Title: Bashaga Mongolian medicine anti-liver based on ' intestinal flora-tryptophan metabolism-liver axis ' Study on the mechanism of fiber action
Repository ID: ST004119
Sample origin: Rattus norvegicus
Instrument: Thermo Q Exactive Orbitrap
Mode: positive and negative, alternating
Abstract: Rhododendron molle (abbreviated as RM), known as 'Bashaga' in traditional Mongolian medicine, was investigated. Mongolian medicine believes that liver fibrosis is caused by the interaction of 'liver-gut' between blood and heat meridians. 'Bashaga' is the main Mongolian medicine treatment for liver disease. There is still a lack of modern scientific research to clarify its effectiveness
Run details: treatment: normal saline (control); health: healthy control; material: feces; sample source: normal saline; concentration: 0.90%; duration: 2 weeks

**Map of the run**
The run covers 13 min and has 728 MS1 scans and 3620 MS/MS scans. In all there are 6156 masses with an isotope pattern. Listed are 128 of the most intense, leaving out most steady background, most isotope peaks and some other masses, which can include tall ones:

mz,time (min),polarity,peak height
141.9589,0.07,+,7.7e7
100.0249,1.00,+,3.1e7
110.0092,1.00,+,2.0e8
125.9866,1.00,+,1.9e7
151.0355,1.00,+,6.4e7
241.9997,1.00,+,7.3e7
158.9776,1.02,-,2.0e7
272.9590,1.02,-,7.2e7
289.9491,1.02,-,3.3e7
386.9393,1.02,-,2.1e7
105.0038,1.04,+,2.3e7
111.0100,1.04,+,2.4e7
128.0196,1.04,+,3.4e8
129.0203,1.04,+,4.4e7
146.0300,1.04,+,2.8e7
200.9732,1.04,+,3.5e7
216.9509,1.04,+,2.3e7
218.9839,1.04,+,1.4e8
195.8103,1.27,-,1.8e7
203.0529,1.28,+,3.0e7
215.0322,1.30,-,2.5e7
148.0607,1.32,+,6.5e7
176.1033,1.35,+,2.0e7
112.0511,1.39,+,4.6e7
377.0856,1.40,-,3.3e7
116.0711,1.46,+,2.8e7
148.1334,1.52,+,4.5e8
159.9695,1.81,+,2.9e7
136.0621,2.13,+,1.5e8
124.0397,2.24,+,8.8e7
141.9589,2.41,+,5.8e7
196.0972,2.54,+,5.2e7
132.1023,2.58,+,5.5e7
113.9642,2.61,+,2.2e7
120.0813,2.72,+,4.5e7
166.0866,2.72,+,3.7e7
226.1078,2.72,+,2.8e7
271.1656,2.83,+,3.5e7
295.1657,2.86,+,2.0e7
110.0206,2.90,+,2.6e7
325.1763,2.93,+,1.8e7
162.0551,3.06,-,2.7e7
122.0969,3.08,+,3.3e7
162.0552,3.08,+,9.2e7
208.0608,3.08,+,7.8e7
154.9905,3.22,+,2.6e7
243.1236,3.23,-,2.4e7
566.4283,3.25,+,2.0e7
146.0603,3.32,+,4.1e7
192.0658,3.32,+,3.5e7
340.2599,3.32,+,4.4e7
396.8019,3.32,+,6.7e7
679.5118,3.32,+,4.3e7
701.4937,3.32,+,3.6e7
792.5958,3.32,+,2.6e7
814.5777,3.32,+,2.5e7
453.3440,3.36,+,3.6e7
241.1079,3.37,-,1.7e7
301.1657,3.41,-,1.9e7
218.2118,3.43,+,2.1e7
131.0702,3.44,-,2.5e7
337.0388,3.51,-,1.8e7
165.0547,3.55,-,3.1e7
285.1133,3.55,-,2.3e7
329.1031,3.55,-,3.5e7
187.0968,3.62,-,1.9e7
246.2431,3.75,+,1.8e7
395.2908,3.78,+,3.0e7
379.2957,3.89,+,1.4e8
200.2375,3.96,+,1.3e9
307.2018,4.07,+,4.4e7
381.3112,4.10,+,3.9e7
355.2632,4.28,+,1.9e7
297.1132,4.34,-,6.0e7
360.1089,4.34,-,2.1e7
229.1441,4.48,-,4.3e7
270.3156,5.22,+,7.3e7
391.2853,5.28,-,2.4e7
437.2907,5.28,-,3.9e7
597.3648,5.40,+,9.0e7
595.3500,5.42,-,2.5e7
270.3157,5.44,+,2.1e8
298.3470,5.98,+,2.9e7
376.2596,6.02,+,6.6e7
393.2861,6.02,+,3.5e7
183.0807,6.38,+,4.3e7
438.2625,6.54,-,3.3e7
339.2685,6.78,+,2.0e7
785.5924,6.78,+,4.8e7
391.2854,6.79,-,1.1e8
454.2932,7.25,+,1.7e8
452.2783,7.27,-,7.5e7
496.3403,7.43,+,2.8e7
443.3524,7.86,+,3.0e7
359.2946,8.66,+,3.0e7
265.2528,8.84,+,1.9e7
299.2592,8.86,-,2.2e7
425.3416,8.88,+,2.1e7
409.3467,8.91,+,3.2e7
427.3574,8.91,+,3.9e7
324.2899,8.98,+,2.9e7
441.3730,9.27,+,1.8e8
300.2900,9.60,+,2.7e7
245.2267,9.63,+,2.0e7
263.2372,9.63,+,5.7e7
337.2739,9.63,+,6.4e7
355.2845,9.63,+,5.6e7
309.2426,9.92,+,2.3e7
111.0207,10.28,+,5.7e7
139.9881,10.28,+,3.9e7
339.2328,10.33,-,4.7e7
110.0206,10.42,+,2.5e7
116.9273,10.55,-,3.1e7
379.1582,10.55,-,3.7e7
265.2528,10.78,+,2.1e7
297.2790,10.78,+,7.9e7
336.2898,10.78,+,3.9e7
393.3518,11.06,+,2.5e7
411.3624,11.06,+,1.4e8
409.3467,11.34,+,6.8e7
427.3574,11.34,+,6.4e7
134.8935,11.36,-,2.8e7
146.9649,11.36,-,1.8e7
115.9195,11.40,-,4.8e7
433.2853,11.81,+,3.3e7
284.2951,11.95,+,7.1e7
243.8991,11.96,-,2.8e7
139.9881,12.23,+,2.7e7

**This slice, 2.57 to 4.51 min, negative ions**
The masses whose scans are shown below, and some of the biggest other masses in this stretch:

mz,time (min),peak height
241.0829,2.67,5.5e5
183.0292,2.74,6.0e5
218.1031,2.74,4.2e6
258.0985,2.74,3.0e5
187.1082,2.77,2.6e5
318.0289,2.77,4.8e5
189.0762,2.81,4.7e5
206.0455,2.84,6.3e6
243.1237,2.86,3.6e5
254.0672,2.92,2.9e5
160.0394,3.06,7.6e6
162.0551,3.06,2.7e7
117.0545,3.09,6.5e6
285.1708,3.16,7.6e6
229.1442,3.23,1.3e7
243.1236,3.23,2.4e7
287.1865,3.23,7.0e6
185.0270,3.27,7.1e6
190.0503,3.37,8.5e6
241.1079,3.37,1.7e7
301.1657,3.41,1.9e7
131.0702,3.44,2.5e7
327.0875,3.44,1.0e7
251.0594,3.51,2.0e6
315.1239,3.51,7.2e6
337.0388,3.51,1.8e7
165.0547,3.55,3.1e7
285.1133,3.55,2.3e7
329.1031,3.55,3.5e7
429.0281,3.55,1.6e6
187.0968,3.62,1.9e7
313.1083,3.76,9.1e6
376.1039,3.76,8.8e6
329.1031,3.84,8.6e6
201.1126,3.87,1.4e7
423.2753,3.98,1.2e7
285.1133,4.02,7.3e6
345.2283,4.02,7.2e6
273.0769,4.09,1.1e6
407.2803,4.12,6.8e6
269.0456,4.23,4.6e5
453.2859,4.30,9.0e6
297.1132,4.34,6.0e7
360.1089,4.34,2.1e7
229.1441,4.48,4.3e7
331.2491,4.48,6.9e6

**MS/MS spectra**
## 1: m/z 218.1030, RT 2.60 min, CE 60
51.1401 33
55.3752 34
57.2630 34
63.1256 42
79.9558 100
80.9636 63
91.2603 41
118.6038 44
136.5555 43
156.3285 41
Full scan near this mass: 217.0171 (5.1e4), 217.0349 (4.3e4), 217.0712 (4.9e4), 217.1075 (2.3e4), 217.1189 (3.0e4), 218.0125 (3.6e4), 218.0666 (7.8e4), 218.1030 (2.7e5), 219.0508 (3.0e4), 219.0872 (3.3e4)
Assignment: Best ion formula, uncertain: C9H16NO5-. A better scan would help confirm this. Some main peaks are unassigned, so the spectrum may be mixed.

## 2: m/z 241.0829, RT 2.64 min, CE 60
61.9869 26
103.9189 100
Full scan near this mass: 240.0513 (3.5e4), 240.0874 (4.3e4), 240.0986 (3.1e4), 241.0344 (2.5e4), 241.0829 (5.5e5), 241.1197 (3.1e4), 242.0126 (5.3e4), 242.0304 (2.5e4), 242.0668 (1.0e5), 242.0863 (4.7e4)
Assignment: Reads as inorganic or metal-containing ion.

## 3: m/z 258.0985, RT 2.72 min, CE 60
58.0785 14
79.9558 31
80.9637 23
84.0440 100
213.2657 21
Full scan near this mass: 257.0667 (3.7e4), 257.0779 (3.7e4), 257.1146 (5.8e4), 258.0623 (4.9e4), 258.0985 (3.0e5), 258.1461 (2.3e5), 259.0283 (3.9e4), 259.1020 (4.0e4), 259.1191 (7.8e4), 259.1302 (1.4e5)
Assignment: Best ion formula, uncertain: C11H16NO6-. The spectrum may be mixed.

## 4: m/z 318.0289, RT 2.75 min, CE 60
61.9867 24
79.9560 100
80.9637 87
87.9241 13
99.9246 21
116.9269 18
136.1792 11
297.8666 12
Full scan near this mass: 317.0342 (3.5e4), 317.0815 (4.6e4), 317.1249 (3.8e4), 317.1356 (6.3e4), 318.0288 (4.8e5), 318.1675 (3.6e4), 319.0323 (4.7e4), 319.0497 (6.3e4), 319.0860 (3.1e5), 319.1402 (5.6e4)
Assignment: Reads as inorganic or metal-containing ion.

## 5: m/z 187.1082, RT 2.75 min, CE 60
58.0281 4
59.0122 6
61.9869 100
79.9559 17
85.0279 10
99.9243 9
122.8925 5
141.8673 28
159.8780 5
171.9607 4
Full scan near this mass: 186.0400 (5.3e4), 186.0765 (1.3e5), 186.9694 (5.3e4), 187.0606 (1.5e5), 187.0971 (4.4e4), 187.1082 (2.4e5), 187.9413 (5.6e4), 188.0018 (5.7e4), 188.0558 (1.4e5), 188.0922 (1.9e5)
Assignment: Reads as inorganic or metal-containing ion. The spectrum may be mixed.

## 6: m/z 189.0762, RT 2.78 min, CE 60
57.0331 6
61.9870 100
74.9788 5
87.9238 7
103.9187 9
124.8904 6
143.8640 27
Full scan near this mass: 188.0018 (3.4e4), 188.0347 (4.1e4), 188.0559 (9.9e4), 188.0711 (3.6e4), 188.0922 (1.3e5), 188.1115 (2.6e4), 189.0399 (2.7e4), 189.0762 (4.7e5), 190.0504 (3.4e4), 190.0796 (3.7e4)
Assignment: Reads as inorganic or metal-containing ion.

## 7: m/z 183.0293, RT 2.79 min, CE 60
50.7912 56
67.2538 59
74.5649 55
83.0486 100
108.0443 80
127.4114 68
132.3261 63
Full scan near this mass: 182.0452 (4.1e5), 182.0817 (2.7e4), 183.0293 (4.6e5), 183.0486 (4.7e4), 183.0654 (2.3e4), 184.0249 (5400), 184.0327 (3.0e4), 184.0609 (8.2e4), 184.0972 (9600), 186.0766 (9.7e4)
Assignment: Best ion formula, uncertain: C8H7O5-. A better scan would help confirm this. Some main peaks are unassigned, so the spectrum may be mixed.

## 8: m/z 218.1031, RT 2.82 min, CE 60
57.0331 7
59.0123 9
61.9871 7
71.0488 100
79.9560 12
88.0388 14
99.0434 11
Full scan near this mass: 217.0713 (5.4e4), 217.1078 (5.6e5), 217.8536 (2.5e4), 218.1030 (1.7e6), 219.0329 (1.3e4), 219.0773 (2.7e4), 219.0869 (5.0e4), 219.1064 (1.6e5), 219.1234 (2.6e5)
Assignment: Tentatively pantothenic acid, CC(C)(CO)C(O)C(=O)NCCC(=O)O (C9H17NO5, [M-H]-).

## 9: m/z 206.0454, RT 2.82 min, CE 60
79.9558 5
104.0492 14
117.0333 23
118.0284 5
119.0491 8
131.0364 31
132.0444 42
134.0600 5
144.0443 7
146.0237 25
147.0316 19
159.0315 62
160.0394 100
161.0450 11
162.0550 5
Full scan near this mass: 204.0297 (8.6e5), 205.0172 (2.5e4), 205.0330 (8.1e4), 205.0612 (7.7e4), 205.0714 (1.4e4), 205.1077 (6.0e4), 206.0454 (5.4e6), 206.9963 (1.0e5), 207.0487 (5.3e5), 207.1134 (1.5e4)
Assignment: Best ion formula, uncertain: C10H8NO4-.

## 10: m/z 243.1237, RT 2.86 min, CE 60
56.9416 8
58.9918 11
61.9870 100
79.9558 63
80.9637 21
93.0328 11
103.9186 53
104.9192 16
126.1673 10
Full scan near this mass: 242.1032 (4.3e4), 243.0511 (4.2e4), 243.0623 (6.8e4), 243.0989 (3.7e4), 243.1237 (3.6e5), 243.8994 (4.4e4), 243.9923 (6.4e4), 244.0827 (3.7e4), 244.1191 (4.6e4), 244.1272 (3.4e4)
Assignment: Reads as inorganic or metal-containing ion.

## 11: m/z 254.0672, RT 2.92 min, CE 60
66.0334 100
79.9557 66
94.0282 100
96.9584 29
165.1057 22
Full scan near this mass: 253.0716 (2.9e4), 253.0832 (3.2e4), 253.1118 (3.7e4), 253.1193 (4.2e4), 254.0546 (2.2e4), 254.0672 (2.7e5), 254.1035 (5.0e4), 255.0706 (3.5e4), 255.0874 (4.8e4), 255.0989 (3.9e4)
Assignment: Best ion formula, uncertain: C11H12NO6-.

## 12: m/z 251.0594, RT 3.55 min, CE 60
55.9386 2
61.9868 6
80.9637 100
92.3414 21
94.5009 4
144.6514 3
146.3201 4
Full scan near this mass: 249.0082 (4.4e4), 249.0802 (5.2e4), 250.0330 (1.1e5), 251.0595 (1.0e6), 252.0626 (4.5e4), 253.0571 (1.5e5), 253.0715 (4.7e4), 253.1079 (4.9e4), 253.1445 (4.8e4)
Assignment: Composition C9H15O6S-; not identified further. A better scan would help confirm this.

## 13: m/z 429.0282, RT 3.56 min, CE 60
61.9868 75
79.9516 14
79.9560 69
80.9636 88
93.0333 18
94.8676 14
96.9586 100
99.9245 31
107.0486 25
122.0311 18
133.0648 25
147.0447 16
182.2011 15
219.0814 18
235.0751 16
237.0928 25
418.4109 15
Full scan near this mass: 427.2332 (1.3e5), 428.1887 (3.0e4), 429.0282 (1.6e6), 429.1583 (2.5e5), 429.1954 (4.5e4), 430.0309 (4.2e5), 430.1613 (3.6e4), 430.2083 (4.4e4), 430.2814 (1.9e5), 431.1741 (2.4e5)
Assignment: Reads as inorganic or metal-containing ion.

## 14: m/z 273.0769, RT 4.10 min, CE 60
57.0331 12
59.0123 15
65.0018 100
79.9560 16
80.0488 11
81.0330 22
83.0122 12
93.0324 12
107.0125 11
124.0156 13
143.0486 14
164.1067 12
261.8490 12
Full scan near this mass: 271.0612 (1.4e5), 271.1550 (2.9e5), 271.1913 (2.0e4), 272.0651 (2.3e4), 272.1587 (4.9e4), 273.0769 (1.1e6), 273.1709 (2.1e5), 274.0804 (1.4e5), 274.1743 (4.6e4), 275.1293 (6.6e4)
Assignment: Composition C15H13O5-; not identified further.

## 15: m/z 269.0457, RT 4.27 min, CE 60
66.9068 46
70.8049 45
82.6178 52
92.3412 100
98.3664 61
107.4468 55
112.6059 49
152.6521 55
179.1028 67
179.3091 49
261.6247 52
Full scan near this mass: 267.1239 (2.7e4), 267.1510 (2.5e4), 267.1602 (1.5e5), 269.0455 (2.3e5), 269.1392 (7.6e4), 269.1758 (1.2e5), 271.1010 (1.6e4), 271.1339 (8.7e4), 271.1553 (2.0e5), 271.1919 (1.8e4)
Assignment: Best ion formula, uncertain: C15H9O5-. This ion alone may not settle the call. Some main peaks are unassigned, so the spectrum may be mixed.

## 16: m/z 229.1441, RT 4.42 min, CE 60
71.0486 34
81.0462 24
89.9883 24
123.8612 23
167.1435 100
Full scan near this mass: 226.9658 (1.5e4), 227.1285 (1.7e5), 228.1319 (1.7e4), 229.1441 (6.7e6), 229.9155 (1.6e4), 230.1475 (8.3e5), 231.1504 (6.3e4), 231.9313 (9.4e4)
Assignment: Best ion formula, uncertain: C12H21O4-.

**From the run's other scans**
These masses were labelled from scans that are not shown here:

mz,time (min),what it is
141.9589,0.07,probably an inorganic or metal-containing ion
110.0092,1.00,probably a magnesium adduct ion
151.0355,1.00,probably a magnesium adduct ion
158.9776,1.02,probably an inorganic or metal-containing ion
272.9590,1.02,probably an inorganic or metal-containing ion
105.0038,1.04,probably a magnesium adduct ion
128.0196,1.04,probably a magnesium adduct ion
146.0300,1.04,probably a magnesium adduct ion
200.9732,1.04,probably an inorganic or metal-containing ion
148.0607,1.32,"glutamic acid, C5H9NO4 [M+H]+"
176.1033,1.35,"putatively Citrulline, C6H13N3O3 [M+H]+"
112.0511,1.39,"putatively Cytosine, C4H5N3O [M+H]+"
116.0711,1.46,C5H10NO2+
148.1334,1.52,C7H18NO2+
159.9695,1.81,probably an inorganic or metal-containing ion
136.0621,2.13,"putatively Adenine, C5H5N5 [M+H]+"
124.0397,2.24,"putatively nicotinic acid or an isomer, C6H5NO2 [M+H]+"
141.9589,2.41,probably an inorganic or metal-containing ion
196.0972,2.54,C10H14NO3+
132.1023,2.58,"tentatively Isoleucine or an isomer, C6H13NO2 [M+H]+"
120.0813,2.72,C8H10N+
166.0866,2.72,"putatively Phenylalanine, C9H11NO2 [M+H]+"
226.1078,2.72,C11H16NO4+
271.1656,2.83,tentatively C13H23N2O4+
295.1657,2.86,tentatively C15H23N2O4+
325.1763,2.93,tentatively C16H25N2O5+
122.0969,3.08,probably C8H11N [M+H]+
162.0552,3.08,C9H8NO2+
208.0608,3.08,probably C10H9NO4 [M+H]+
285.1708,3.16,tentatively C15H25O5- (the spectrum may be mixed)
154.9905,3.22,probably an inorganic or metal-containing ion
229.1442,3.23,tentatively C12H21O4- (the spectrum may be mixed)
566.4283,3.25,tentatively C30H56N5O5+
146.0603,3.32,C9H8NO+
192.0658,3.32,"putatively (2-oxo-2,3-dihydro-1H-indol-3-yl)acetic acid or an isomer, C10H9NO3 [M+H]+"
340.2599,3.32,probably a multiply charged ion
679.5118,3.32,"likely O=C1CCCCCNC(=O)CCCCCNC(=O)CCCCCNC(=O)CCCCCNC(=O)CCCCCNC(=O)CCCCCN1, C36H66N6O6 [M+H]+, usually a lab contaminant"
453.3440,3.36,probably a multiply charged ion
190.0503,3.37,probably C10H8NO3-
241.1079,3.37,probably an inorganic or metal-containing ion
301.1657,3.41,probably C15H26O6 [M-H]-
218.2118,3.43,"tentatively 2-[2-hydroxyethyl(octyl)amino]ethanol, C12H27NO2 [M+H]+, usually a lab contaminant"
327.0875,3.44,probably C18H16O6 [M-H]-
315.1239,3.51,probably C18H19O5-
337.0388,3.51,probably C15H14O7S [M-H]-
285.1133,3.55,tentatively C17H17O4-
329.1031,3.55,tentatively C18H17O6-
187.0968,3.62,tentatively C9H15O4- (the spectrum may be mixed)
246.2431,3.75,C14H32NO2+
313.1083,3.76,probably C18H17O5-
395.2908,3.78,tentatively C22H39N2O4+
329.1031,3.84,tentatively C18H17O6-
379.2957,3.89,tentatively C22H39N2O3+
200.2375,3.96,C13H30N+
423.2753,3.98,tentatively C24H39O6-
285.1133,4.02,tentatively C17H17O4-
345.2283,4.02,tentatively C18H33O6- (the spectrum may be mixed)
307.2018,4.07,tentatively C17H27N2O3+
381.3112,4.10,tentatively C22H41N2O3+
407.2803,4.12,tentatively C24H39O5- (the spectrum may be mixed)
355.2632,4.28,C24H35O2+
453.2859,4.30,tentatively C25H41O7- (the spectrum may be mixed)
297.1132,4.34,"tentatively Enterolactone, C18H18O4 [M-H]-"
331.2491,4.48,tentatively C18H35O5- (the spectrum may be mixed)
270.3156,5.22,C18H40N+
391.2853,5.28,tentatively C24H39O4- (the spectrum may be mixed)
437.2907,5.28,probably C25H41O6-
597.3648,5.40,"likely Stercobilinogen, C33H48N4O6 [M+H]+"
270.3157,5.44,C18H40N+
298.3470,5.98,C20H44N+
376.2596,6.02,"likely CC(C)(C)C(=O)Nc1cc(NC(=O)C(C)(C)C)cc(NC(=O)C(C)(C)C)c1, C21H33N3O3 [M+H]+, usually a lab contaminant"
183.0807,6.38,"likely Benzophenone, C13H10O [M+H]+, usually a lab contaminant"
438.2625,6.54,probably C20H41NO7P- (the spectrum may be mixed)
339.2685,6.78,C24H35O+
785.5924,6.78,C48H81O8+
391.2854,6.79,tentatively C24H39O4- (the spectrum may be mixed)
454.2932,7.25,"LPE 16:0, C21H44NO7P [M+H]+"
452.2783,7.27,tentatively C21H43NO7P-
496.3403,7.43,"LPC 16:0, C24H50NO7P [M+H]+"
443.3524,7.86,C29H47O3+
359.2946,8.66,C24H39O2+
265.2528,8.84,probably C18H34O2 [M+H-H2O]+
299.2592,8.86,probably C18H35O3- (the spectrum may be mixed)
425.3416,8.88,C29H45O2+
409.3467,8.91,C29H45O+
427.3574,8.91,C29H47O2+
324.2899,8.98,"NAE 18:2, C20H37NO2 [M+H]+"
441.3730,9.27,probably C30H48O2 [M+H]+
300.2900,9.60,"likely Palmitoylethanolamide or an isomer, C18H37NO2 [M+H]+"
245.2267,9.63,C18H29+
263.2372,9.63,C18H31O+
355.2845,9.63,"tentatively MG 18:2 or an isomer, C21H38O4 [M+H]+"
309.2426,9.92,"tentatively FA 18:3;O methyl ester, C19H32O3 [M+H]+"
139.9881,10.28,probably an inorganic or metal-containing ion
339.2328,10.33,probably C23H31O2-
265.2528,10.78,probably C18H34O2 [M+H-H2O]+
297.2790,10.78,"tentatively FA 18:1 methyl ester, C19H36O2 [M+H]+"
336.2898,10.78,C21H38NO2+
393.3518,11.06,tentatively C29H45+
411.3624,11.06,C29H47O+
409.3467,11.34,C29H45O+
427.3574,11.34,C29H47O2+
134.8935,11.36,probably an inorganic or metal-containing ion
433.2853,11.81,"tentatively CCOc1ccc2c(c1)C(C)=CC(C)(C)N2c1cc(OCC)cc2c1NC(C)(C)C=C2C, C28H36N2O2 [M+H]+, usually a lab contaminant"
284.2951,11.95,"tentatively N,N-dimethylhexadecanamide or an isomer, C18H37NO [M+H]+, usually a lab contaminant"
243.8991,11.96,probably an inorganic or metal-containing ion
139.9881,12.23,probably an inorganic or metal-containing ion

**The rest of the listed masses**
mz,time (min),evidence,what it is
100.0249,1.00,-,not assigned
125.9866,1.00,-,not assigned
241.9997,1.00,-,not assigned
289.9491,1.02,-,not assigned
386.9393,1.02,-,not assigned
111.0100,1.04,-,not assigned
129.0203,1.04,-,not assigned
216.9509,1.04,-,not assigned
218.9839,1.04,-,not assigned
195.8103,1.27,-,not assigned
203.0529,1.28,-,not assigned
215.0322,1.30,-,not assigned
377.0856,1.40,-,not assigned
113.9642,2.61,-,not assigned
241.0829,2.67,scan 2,probably an inorganic or metal-containing ion
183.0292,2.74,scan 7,tentatively C8H7O5- (the spectrum may be mixed)
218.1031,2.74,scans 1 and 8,"tentatively pantothenic acid, C9H17NO5 [M-H]-"
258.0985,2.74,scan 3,tentatively C11H16NO6- (the spectrum may be mixed)
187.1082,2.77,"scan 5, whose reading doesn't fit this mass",not assigned
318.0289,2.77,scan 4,probably an inorganic or metal-containing ion
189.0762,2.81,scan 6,probably an inorganic or metal-containing ion
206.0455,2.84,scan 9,tentatively C10H8NO4-
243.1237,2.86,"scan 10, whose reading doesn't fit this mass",not assigned
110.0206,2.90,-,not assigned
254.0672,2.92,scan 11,tentatively C11H12NO6-
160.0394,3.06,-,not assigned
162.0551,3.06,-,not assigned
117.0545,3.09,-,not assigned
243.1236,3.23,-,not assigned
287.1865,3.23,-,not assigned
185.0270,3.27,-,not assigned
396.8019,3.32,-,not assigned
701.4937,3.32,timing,"probably [M+Na]+ of the molecule that gives 679.5118 (C36H66N6O6), usually a lab contaminant"
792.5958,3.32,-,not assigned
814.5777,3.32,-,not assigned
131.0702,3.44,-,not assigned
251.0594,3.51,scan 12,probably C9H15O6S-
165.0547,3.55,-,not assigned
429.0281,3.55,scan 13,probably an inorganic or metal-containing ion
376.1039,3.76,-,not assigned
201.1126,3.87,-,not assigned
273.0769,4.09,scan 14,probably C15H13O5-
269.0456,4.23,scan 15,tentatively C15H9O5- (the spectrum may be mixed)
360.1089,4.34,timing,probably [M+NO3]- of the molecule that gives 297.1132 (tentatively Enterolactone)
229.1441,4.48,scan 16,tentatively C12H21O4-
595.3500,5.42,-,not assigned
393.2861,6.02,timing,"probably [M+NH4]+ of the molecule that gives 376.2596 (C21H33N3O3), usually a lab contaminant"
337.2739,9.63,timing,probably [M+H-H2O]+ of the molecule that gives 355.2845 (tentatively MG 18:2 or an isomer)
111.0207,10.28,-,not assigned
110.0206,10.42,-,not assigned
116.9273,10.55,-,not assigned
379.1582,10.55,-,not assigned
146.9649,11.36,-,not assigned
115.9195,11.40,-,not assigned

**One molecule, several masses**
- At 3.32 min, 2 masses probably come from one molecule, likely O=C1CCCCCNC(=O)CCCCCNC(=O)CCCCCNC(=O)CCCCCNC(=O)CCCCCNC(=O)CCCCCN1 (C36H66N6O6), usually a lab contaminant: 679.5118 [M+H]+ and 701.4937 [M+Na]+.
- At 4.34 min, 2 masses probably come from one molecule, tentatively Enterolactone (C18H18O4): 297.1132 [M-H]- and 360.1089 [M+NO3]-.
- At 6.02 min, 2 masses probably come from one molecule, likely CC(C)(C)C(=O)Nc1cc(NC(=O)C(C)(C)C)cc(NC(=O)C(C)(C)C)c1 (C21H33N3O3), usually a lab contaminant: 376.2596 [M+H]+ and 393.2861 [M+NH4]+.
- At 9.63 min, 2 masses probably come from one molecule, tentatively MG 18:2 or an isomer (C21H38O4): 355.2845 [M+H]+ and 337.2739 [M+H-H2O]+.